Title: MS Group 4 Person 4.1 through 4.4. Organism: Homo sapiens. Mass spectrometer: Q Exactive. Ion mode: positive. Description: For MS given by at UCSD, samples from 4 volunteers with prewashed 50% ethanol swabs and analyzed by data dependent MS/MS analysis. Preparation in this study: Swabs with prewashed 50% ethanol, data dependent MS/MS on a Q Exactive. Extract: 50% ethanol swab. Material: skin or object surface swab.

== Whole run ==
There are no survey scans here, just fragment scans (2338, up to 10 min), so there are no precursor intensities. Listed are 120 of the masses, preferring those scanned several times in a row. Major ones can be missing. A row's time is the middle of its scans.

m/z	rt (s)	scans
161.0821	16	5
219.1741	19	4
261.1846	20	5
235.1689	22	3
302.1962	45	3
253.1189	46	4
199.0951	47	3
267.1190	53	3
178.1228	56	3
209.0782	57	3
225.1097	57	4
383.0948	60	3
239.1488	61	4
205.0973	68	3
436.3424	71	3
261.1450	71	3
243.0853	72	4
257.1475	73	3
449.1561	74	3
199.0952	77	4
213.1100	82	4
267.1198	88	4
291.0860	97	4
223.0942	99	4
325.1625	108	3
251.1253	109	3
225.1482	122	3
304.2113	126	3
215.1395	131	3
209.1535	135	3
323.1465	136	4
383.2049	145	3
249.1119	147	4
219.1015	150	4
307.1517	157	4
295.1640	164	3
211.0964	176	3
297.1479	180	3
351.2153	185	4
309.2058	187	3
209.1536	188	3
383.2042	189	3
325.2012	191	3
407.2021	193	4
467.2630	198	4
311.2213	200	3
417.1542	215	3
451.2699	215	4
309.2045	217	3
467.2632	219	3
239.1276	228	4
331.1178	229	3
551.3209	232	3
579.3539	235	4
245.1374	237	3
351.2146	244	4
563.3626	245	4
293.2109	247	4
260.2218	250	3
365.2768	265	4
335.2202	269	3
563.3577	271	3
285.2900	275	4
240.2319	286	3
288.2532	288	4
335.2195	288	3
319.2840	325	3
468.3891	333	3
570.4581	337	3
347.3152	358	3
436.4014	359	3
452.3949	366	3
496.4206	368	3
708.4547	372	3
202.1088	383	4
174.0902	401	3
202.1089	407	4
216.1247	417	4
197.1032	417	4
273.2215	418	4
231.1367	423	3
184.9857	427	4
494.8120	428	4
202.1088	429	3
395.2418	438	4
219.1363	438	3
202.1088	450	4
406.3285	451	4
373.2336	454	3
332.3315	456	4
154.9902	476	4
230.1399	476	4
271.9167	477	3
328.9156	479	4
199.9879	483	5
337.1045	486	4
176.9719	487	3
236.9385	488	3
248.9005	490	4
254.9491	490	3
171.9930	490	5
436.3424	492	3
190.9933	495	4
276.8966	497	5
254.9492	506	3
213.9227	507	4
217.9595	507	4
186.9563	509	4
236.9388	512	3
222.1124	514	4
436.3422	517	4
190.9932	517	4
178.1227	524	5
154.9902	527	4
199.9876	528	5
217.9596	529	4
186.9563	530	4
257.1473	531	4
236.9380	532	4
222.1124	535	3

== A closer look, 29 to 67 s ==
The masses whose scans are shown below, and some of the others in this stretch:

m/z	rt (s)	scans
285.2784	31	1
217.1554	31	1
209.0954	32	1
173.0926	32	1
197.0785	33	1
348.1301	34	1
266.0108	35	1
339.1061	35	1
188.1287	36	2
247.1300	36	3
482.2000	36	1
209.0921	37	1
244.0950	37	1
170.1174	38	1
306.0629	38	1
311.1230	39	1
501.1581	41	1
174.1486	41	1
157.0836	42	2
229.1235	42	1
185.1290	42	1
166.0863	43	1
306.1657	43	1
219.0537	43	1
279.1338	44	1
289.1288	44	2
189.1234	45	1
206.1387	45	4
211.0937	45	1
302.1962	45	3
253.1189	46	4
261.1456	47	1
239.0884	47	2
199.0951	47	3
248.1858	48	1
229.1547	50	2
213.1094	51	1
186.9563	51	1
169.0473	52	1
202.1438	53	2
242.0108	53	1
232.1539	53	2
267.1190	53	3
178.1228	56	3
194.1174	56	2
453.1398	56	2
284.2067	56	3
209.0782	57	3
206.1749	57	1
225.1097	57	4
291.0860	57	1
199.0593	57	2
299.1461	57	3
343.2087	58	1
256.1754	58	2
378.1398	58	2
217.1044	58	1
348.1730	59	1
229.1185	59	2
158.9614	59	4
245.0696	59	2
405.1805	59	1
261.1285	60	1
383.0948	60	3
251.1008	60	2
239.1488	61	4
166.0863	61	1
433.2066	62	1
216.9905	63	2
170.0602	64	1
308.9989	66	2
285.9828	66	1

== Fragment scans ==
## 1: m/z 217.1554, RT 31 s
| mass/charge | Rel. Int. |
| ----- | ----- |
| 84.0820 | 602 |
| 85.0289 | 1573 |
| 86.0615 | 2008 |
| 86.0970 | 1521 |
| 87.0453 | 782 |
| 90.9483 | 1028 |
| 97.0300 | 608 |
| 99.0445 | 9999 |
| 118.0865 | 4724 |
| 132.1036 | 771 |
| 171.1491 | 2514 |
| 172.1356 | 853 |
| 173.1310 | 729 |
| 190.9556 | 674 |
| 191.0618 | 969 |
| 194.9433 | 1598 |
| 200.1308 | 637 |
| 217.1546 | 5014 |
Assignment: Losses from the precursor: CH2O2 to 171.1491. By mass alone: 171.1491 C9H19N2O+, 118.0865 C5H12NO2+, 99.0445 C5H7O2+, 86.0970 C5H12N+, 85.0289 C4H5O2+. Possible markers: 86.0970 (leucine or isoleucine immonium). No formula scored well. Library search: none.

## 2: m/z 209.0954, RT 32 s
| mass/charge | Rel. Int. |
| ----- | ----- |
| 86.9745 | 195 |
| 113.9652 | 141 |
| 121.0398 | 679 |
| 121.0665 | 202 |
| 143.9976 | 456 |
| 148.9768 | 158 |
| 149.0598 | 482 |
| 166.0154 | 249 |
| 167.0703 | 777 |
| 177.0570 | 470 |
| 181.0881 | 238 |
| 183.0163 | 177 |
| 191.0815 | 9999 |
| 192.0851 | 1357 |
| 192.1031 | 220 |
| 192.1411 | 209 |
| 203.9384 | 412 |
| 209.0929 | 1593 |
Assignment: Reads as calcium adduct ion (CaC7H18N2ONa+).

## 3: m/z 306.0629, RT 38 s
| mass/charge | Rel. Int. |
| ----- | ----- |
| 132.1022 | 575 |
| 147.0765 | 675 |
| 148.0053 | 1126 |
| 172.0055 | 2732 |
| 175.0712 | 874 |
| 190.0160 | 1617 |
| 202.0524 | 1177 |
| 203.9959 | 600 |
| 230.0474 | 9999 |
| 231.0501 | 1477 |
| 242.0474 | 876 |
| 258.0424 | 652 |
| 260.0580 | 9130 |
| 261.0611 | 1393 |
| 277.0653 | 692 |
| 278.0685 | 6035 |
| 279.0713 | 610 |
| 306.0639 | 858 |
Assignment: Losses from the precursor: CO to 278.0685, CH2O2 to 260.0580. By mass alone: 132.1022 C6H14NO2+. No formula scored well. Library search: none.

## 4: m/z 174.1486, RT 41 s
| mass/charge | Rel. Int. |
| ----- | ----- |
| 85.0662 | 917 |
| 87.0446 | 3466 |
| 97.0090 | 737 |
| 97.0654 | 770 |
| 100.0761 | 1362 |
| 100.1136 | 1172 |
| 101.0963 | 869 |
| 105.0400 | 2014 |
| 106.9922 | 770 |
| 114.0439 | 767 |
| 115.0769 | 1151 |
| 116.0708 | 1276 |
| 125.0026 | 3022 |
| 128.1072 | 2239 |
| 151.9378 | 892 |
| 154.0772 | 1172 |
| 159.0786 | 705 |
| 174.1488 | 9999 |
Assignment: Likely formula C9H19NO2 ([M+H]+, ion C9H20NO2+).

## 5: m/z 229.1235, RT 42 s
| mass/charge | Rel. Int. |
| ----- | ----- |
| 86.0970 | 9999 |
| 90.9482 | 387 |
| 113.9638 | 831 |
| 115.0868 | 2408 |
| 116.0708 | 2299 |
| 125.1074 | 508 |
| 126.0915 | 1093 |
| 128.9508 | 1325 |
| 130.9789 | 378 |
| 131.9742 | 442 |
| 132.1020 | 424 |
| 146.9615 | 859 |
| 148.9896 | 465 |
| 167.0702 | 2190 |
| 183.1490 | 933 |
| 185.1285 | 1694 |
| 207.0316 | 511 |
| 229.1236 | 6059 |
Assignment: By mass alone: 125.1074 C7H13N2+, 86.0970 C5H12N+. Possible markers: 86.0970 (leucine or isoleucine immonium). No formula scored well. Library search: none.

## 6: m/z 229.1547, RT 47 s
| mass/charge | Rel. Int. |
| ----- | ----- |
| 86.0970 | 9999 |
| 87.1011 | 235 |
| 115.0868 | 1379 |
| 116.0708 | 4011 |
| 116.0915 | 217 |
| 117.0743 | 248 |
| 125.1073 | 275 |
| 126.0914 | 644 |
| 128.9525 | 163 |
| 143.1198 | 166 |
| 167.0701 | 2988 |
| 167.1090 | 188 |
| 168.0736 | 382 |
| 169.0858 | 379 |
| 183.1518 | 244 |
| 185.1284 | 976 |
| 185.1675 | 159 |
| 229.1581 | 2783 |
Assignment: Likely formula C11H20N2O3 ([M+H]+, ion C11H21N2O3+). Class: Carboxylic acids and derivatives.
Annotated peaks:
  m/z 86.0970 C5H12N+
  m/z 115.0868 C5H11N2O+
  m/z 116.0708 C5H10NO2+
  m/z 126.0914 C7H12NO+
  m/z 185.1284 C9H17N2O2+ (loss of C2H4O)
Ranked candidates for C11H20N2O3 [M+H]+:
  Leucylproline, CC(C)CC(N)C(=O)N1CCCC1C(=O)O, p=0.10
  H-Ile-Pro-OH, CCC(C)C(N)C(=O)N1CCCC1C(=O)O, p=0.03
  other, p=0.87

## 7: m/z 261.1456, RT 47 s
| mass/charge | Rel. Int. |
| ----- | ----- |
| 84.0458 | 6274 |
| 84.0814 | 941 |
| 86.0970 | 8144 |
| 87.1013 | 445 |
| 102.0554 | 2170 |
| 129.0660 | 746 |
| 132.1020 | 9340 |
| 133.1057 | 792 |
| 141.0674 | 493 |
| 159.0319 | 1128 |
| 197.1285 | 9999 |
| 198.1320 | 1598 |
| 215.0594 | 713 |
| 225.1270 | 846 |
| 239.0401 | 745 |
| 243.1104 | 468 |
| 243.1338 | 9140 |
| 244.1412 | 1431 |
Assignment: Likely formula C11H20N2O5 ([M+H]+, ion C11H21N2O5+). Class: Carboxylic acids and derivatives.
Annotated peaks:
  m/z 84.0814 C5H10N+
  m/z 86.0970 C5H12N+
  m/z 102.0554 C4H8NO2+
  m/z 129.0660 C5H9N2O2+
  m/z 132.1020 C6H14NO2+
  m/z 197.1285 C10H17N2O2+ (loss of CH2O2 + H2O)
  m/z 243.1338 C11H19N2O4+ (loss of H2O)
Ranked candidates for C11H20N2O5 [M+H]+:
  glutamylisoleucine, CCC(C)C(NC(=O)C(N)CCC(=O)O)C(=O)O, p=0.43
  Glu-Leu, CC(C)CC(NC(=O)C(N)CCC(=O)O)C(=O)O, p=0.03
  gamma-Glu-Ile, CCC(C)C(NC(=O)CCC(N)C(=O)O)C(=O)O, p=0.03
  other, p=0.51

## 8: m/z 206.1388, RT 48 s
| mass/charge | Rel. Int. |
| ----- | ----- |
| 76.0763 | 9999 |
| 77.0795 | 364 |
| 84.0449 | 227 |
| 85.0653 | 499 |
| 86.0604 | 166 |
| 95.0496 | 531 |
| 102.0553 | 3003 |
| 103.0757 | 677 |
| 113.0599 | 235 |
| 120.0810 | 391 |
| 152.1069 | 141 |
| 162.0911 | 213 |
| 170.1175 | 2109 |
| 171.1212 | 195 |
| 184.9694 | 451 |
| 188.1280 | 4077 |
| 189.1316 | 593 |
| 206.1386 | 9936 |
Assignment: Dexpanthenol, C9H19NO4, [M+H]+, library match (level 2). SMILES OC(C(=O)NCCCO)C(C)(C)CO.
Annotated peaks:
  m/z 76.0763 C3H10NO+
  m/z 84.0449 C4H6NO+
  m/z 85.0653 C5H9O+
  m/z 86.0604 C4H8NO+
  m/z 95.0496 C6H7O+
  m/z 102.0553 C4H8NO2+ from *C(=O)NCCCO
  m/z 103.0757 C5H11O2+ from *C(O)C(C)(C)CO
  m/z 113.0599 C6H9O2+
  m/z 152.1069 C9H14NO+ (loss of 3 H2O)
  m/z 170.1175 C9H16NO2+ (loss of 2 H2O)
  m/z 188.1280 C9H18NO3+ (loss of H2O)
  m/z 206.1386 C9H20NO4+ (precursor)

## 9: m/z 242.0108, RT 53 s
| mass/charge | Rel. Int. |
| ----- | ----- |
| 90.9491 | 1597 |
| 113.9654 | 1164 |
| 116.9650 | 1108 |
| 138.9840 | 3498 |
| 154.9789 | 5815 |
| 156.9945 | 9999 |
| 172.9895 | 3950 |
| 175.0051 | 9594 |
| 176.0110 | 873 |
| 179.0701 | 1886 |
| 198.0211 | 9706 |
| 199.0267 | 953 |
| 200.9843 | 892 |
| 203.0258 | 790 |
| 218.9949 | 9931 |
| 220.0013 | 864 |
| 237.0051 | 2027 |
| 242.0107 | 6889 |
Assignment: Reads as iron adduct ion (FeC8H12NO4+).

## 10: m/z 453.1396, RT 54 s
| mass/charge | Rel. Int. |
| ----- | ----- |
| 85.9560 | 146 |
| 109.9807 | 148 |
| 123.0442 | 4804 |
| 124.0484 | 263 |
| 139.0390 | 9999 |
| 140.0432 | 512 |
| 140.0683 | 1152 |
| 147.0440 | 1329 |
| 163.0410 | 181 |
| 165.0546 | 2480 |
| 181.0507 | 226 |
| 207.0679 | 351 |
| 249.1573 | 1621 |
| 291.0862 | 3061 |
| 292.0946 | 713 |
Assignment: Likely formula C21H24O11 ([M+H]+, ion C21H25O11+). Class: Flavonoids.
Annotated peaks:
  m/z 123.0442 C7H7O2+
  m/z 139.0390 C7H7O3+
  m/z 147.0440 C9H7O2+
  m/z 165.0546 C9H9O3+
  m/z 291.0862 C15H15O6+
Ranked candidates for C21H24O11 [M+H]+:
  Catechin 7-O-glucopyranoside, OCC1OC(Oc2cc(O)c3c(c2)OC(c2ccc(O)c(O)c2)C(O)C3)C(O)C(O)C1O, p=0.50
  Catechin-5-O-glucoside, OCC1OC(Oc2cc(O)cc3c2CC(O)C(c2ccc(O)c(O)c2)O3)C(O)C(O)C1O, p=0.17
  Catechin 4'-O-glucopyranoside, OCC1OC(Oc2ccc(C3Oc4cc(O)cc(O)c4CC3O)cc2O)C(O)C(O)C1O, p=0.07
  Catechin 3'-glucoside, OCC1OC(Oc2cc(C3Oc4cc(O)cc(O)c4CC3O)ccc2O)C(O)C(O)C1O, p=0.05
  other, p=0.21

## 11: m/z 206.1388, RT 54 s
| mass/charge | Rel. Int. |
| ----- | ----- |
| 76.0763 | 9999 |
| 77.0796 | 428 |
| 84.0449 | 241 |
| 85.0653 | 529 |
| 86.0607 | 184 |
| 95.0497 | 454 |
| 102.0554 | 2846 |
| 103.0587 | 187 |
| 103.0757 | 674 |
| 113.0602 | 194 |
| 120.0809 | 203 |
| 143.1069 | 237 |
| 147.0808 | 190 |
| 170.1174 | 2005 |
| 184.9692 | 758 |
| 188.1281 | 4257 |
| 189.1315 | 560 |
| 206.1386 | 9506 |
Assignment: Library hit: Dexpanthenol; C9H19NO4; [M+H]+; CC(C)(CO)C(O)C(=O)NCCCO. Class: Lipids and lipid-like molecules > Fatty Acyls.
Annotated peaks:
  m/z 76.0763 C3H10NO+
  m/z 84.0449 C4H6NO+
  m/z 85.0653 C5H9O+
  m/z 86.0607 C4H8NO+
  m/z 95.0497 C6H7O+
  m/z 102.0554 C4H8NO2+ from *C(=O)NCCCO
  m/z 103.0757 C5H11O2+ from *C(O)C(C)(C)CO
  m/z 113.0602 C6H9O2+
  m/z 170.1174 C9H16NO2+ (loss of 2 H2O)
  m/z 188.1281 C9H18NO3+ (loss of H2O)
  m/z 206.1386 C9H20NO4+ (precursor)

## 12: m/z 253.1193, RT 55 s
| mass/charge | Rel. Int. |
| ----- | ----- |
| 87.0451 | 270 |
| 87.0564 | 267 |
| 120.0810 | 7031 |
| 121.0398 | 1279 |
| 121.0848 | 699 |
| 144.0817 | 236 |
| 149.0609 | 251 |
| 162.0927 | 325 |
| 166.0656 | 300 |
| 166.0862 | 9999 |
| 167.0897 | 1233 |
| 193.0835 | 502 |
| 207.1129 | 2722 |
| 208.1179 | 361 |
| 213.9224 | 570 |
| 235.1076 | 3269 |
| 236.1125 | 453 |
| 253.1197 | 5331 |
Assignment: Likely formula C12H16N2O4 ([M+H]+, ion C12H17N2O4+).
Annotated peaks:
  m/z 120.0810 C8H10N+
  m/z 121.0398 C6H5N2O+
  m/z 166.0862 C9H12NO2+ (loss of C3H5NO2)
  m/z 207.1129 C11H15N2O2+ (loss of CH2O2)
  m/z 235.1076 C12H15N2O3+ (loss of H2O)
  m/z 253.1197 C12H17N2O4+ (precursor)

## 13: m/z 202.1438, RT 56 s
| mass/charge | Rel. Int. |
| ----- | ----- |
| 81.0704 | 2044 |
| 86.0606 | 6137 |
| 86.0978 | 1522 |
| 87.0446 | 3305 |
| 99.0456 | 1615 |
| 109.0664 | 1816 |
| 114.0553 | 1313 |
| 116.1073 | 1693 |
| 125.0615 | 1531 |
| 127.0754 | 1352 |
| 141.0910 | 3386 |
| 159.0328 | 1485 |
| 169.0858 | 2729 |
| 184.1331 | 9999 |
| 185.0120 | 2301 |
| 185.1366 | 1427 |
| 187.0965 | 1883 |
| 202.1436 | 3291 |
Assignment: Likely formula C10H19NO3 ([M+H]+, ion C10H20NO3+). A better scan would help confirm this.
Annotated peaks:
  m/z 81.0704 C6H9+
  m/z 86.0606 C4H8NO+
  m/z 87.0446 C4H7O2+
  m/z 114.0553 C5H8NO2+ (loss of C5H12O)
  m/z 116.1073 C6H14NO+ (loss of C4H6O2)
  m/z 127.0754 C7H11O2+ (loss of C3H9NO)
  m/z 141.0910 C8H13O2+ (loss of C2H7NO)
  m/z 184.1331 C10H18NO2+ (loss of H2O)
  m/z 202.1436 C10H20NO3+ (precursor)

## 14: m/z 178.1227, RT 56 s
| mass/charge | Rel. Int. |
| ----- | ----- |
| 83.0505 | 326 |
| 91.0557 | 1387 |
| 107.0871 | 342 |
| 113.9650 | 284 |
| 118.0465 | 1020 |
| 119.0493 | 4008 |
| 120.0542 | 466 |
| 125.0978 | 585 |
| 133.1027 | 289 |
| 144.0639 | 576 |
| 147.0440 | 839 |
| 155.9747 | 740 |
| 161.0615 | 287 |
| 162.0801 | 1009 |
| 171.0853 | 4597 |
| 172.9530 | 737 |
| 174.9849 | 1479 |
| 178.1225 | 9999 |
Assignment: Tentative composition C11H16NO+.

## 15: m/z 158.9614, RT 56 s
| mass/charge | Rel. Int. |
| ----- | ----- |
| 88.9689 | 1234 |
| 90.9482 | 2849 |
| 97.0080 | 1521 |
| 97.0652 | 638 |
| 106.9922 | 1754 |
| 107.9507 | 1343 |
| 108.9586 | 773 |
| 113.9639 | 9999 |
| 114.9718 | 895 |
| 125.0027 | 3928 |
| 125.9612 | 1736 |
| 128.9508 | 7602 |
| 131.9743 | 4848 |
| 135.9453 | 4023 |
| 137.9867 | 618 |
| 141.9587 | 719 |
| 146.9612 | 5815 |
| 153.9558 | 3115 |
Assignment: Likely salt cluster ion.

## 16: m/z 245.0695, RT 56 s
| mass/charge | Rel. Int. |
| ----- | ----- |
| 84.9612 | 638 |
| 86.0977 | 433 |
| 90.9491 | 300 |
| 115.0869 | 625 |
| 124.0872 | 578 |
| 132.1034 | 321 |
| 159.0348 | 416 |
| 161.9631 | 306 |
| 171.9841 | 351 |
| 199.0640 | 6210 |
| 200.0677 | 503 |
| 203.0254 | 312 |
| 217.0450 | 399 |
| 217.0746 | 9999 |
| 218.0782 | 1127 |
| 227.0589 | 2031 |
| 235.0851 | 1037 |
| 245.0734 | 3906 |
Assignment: Likely metal adduct ion.

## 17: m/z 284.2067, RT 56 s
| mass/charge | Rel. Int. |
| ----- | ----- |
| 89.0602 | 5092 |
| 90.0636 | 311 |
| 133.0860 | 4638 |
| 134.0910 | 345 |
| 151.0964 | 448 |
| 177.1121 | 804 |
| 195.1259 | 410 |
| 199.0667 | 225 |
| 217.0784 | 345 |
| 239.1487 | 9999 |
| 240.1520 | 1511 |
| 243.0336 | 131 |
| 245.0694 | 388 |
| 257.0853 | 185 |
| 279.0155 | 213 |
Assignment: Tentatively 3,6,9,12,15-Pentaoxaheptadecan-1-ol, CCOCCOCCOCCOCCOCCO (C12H26O6, [M+NH4]+). Class: Organooxygen compounds.
Annotated peaks:
  m/z 89.0602 C4H9O2+
  m/z 133.0860 C6H13O3+
  m/z 151.0964 C6H15O4+
  m/z 239.1487 C10H23O6+ (loss of C2H7N)
Ranked candidates for C12H26O6 [M+NH4]+:
  3,6,9,12,15-Pentaoxaheptadecan-1-ol, CCOCCOCCOCCOCCOCCO, p=0.54
  other, p=0.46

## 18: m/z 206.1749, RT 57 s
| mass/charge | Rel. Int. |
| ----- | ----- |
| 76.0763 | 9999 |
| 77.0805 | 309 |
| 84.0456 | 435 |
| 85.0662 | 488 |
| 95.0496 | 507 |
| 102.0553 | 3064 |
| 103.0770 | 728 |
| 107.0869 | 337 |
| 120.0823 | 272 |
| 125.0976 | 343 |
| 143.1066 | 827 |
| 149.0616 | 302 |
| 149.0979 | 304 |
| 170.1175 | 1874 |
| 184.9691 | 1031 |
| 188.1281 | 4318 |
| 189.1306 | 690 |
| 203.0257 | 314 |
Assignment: Tentative composition C10H24NO3+.
Annotated peaks:
  m/z 76.0763 C3H10NO+
  m/z 95.0496 C6H7O+
  m/z 102.0553 C4H8NO2+
  m/z 143.1066 C8H15O2+

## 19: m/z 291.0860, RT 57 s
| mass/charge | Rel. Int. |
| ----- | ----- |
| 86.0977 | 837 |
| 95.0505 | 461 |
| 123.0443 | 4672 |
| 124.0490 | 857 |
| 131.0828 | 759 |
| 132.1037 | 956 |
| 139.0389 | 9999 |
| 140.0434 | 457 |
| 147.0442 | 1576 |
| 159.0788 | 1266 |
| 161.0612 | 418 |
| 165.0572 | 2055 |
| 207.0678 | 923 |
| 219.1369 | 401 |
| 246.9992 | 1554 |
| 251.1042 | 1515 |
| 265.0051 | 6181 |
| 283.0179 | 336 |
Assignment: [M+H]+ of C15H14O6, probably epicatechin, Oc1cc(O)c2c(c1)OC(c1ccc(O)c(O)c1)C(O)C2. Class: Flavonoids.
Annotated peaks:
  m/z 123.0443 C7H7O2+
  m/z 139.0389 C7H7O3+
  m/z 147.0442 C9H7O2+
Ranked candidates for C15H14O6 [M+H]+:
  epicatechin, Oc1cc(O)c2c(c1)OC(c1ccc(O)c(O)c1)C(O)C2, p=0.85
  other, p=0.15

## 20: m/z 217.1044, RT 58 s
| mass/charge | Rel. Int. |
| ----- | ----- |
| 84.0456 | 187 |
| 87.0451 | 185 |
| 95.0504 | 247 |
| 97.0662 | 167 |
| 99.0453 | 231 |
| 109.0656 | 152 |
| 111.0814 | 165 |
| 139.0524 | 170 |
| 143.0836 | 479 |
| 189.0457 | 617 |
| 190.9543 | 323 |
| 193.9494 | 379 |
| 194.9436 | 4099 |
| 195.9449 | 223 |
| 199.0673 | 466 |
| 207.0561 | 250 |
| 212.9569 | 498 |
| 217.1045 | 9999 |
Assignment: Likely inorganic or metal-containing ion. A better scan would help confirm this.

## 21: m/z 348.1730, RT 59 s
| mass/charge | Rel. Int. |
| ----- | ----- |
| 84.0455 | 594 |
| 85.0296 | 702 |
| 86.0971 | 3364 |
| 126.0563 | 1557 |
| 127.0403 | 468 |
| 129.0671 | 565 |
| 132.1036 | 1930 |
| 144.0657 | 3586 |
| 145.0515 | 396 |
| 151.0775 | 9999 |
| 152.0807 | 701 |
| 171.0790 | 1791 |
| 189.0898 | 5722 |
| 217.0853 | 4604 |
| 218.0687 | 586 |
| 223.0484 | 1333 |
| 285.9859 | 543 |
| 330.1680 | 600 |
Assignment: By mass alone: 144.0657 C6H10NO3+, 86.0971 C5H12N+. Possible markers: 86.0971 (leucine or isoleucine immonium). No formula scored well. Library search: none.

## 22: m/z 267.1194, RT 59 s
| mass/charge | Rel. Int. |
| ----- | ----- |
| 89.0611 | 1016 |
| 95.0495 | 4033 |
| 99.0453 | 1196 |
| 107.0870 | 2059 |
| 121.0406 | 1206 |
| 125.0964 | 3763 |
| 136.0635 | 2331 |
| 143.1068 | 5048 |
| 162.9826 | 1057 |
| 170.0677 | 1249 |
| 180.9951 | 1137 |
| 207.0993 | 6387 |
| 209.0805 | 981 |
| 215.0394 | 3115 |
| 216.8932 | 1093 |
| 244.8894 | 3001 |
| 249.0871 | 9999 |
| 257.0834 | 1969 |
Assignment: Losses from the precursor: C2H4O2 to 207.0993. By mass alone: 143.1068 C8H15O2+, 125.0964 C8H13O+, 95.0495 C6H7O+. No formula scored well. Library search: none.

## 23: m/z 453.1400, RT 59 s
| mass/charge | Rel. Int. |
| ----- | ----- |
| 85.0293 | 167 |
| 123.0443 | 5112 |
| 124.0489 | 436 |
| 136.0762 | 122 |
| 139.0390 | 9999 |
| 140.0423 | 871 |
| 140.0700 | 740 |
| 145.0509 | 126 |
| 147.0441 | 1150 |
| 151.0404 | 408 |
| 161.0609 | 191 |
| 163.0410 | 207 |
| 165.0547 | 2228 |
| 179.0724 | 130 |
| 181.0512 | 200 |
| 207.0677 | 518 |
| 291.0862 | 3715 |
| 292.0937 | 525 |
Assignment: Tentatively Catechin 7-O-glucopyranoside, OCC1OC(Oc2cc(O)c3c(c2)OC(c2ccc(O)c(O)c2)C(O)C3)C(O)C(O)C1O or a related isomer (C21H24O11, [M+H]+).
Annotated peaks:
  m/z 123.0443 C7H7O2+
  m/z 139.0390 C7H7O3+
  m/z 147.0441 C9H7O2+
  m/z 165.0547 C9H9O3+
  m/z 291.0862 C15H15O6+

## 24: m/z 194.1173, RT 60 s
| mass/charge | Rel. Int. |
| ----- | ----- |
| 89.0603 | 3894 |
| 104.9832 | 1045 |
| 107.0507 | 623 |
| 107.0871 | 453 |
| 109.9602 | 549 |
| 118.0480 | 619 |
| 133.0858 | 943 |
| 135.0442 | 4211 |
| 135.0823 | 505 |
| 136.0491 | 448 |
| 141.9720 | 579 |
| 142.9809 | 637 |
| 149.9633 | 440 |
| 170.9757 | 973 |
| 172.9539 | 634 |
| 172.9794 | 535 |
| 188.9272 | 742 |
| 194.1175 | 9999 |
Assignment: Composition C11H16NO2+; not identified further. A better scan would help confirm this.

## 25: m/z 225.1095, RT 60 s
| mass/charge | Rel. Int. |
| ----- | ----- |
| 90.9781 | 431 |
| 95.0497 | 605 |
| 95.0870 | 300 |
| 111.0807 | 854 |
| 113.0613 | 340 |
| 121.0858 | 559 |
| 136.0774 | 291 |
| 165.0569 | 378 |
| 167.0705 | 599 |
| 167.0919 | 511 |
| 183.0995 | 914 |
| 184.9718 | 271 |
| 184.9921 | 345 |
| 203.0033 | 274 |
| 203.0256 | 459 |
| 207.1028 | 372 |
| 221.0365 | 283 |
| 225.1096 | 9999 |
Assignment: Likely formula C10H18O4 ([M+Na]+, ion C10H18NaO4+).

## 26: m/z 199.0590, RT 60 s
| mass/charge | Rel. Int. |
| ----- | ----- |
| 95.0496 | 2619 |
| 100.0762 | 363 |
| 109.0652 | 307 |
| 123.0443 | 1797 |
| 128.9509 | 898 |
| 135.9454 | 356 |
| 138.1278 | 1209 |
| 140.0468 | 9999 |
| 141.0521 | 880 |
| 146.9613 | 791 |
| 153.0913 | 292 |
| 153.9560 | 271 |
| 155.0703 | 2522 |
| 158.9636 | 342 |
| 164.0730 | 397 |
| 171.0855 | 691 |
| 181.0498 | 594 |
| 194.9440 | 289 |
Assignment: Tentative composition C9H11O5+. A better scan would help confirm this.
Annotated peaks:
  m/z 95.0496 C6H7O+
  m/z 123.0443 C7H7O2+ (loss of C2H4O3)
  m/z 140.0468 C7H8O3+•
  m/z 155.0703 C8H11O3+ (loss of CO2)
  m/z 181.0498 C9H9O4+ (loss of H2O)

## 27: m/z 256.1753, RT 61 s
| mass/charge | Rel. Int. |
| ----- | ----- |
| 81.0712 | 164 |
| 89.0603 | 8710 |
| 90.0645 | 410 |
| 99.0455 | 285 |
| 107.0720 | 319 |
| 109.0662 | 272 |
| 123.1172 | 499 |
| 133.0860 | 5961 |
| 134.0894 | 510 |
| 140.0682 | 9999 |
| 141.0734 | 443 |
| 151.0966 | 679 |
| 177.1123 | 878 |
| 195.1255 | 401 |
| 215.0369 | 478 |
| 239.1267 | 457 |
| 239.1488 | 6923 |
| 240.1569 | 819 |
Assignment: Composition C10H26NO6+; not identified further. Class: Organooxygen compounds.
Annotated peaks:
  m/z 89.0603 C4H9O2+
  m/z 123.1172 C9H15+
  m/z 133.0860 C6H13O3+
  m/z 151.0966 C6H15O4+
  m/z 177.1123 C8H17O4+
  m/z 239.1488 C10H23O6+ (loss of NH3)

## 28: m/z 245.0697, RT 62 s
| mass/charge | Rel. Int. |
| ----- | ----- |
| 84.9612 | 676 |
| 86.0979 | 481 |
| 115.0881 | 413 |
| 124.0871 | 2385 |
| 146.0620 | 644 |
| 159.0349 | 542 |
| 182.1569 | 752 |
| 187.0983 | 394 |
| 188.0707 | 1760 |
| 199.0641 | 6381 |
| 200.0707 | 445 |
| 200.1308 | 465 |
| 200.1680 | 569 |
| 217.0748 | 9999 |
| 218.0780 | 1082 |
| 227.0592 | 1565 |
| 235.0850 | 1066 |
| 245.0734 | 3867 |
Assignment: Likely metal adduct ion. A better scan would help confirm this.

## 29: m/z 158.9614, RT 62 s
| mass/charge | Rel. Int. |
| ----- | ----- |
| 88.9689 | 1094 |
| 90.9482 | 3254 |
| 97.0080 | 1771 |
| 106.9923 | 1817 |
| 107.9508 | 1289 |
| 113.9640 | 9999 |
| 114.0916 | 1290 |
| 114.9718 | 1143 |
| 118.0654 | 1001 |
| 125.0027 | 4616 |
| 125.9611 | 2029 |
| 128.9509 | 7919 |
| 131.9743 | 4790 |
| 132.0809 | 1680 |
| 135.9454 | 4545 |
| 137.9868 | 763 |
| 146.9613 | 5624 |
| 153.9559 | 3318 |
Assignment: Likely salt cluster ion.

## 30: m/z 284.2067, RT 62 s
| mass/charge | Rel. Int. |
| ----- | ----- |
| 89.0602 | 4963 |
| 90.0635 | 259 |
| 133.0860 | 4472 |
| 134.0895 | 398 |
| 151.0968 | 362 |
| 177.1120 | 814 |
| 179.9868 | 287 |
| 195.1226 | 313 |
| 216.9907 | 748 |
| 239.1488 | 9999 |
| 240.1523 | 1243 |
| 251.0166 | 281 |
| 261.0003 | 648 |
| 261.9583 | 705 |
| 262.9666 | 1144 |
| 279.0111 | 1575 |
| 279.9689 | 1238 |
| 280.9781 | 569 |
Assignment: Likely formula C12H26O6 ([M+NH4]+, ion C12H30NO6+). A better scan would help confirm this.
Annotated peaks:
  m/z 89.0602 C4H9O2+
  m/z 133.0860 C6H13O3+
  m/z 239.1488 C10H23O6+ (loss of C2H7N)

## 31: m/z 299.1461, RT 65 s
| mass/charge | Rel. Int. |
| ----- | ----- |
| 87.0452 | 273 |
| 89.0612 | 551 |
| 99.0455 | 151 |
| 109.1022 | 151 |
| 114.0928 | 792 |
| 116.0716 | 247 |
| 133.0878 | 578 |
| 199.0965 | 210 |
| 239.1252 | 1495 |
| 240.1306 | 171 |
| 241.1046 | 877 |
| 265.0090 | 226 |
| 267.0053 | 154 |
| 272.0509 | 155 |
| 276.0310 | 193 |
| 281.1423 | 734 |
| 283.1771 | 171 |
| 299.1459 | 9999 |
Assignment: Tentative composition C13H24NaO6+.

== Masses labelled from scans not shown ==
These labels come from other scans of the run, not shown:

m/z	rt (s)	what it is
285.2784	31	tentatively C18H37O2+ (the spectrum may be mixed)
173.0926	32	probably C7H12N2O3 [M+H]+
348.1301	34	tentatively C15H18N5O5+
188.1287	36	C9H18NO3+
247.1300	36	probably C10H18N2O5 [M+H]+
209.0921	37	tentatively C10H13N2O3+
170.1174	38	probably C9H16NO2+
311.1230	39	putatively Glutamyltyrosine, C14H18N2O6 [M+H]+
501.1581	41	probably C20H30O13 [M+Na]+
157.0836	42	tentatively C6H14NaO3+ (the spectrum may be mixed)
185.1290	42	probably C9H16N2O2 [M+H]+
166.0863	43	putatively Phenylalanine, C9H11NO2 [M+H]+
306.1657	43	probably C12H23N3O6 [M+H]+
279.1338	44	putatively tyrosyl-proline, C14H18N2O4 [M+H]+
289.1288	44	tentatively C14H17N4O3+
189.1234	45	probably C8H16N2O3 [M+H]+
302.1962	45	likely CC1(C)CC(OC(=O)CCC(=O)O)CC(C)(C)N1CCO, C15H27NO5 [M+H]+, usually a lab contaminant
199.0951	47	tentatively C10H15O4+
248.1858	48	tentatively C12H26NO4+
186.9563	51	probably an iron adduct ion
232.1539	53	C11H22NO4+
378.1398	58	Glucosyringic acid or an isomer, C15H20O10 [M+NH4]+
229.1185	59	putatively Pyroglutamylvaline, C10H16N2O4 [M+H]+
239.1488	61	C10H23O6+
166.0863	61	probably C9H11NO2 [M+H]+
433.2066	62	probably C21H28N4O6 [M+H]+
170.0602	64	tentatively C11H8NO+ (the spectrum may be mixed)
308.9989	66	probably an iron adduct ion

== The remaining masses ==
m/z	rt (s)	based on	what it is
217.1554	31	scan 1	unknown
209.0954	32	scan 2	probably a calcium adduct ion
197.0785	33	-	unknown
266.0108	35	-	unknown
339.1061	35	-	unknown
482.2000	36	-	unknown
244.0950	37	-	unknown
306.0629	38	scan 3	unknown
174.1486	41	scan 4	probably C9H19NO2 [M+H]+
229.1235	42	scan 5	unknown
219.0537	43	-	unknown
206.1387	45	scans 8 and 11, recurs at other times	putatively Dexpanthenol, C9H19NO4 [M+H]+ (perhaps background, or a peak's tail)
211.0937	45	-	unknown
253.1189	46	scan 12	probably C12H16N2O4 [M+H]+
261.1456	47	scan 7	probably C11H20N2O5 [M+H]+
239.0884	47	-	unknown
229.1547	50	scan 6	probably C11H20N2O3 [M+H]+
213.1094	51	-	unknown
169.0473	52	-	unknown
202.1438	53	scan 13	probably C10H19NO3 [M+H]+
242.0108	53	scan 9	probably an iron adduct ion
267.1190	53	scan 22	unknown
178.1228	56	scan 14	tentatively C11H16NO+
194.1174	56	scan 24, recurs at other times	probably C11H16NO2+ (perhaps background, or a peak's tail)
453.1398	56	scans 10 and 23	tentatively Catechin 7-O-glucopyranoside or an isomer, C21H24O11 [M+H]+
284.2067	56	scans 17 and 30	tentatively 3,6,9,12,15-Pentaoxaheptadecan-1-ol, C12H26O6 [M+NH4]+, usually a lab contaminant
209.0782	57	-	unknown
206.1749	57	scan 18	tentatively C10H24NO3+
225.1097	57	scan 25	probably C10H18O4 [M+Na]+
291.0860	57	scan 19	likely epicatechin, C15H14O6 [M+H]+
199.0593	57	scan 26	tentatively C9H11O5+
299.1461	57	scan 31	tentatively C13H24NaO6+
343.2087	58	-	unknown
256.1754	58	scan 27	C10H26NO6+
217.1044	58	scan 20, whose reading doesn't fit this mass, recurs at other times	unknown (perhaps background, or a peak's tail)
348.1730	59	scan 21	unknown
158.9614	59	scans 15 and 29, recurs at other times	probably a salt cluster ion (perhaps background, or a peak's tail)
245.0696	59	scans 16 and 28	probably a metal adduct ion
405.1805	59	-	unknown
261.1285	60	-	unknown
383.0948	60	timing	probably [M+Na]+ of the molecule that gives 378.1398 (Glucosyringic acid or an isomer)
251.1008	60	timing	probably [M+Na]+ of the molecule that gives 229.1185 (putatively Pyroglutamylvaline)
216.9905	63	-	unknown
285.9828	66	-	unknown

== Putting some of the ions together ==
- At 58 s, 2 masses probably come from one molecule, Glucosyringic acid or an isomer (C15H20O10): 378.1398 [M+NH4]+ and 383.0948 [M+Na]+.
- At 59 s, 2 masses probably come from one molecule, putatively Pyroglutamylvaline (C10H16N2O4): 229.1185 [M+H]+ and 251.1008 [M+Na]+.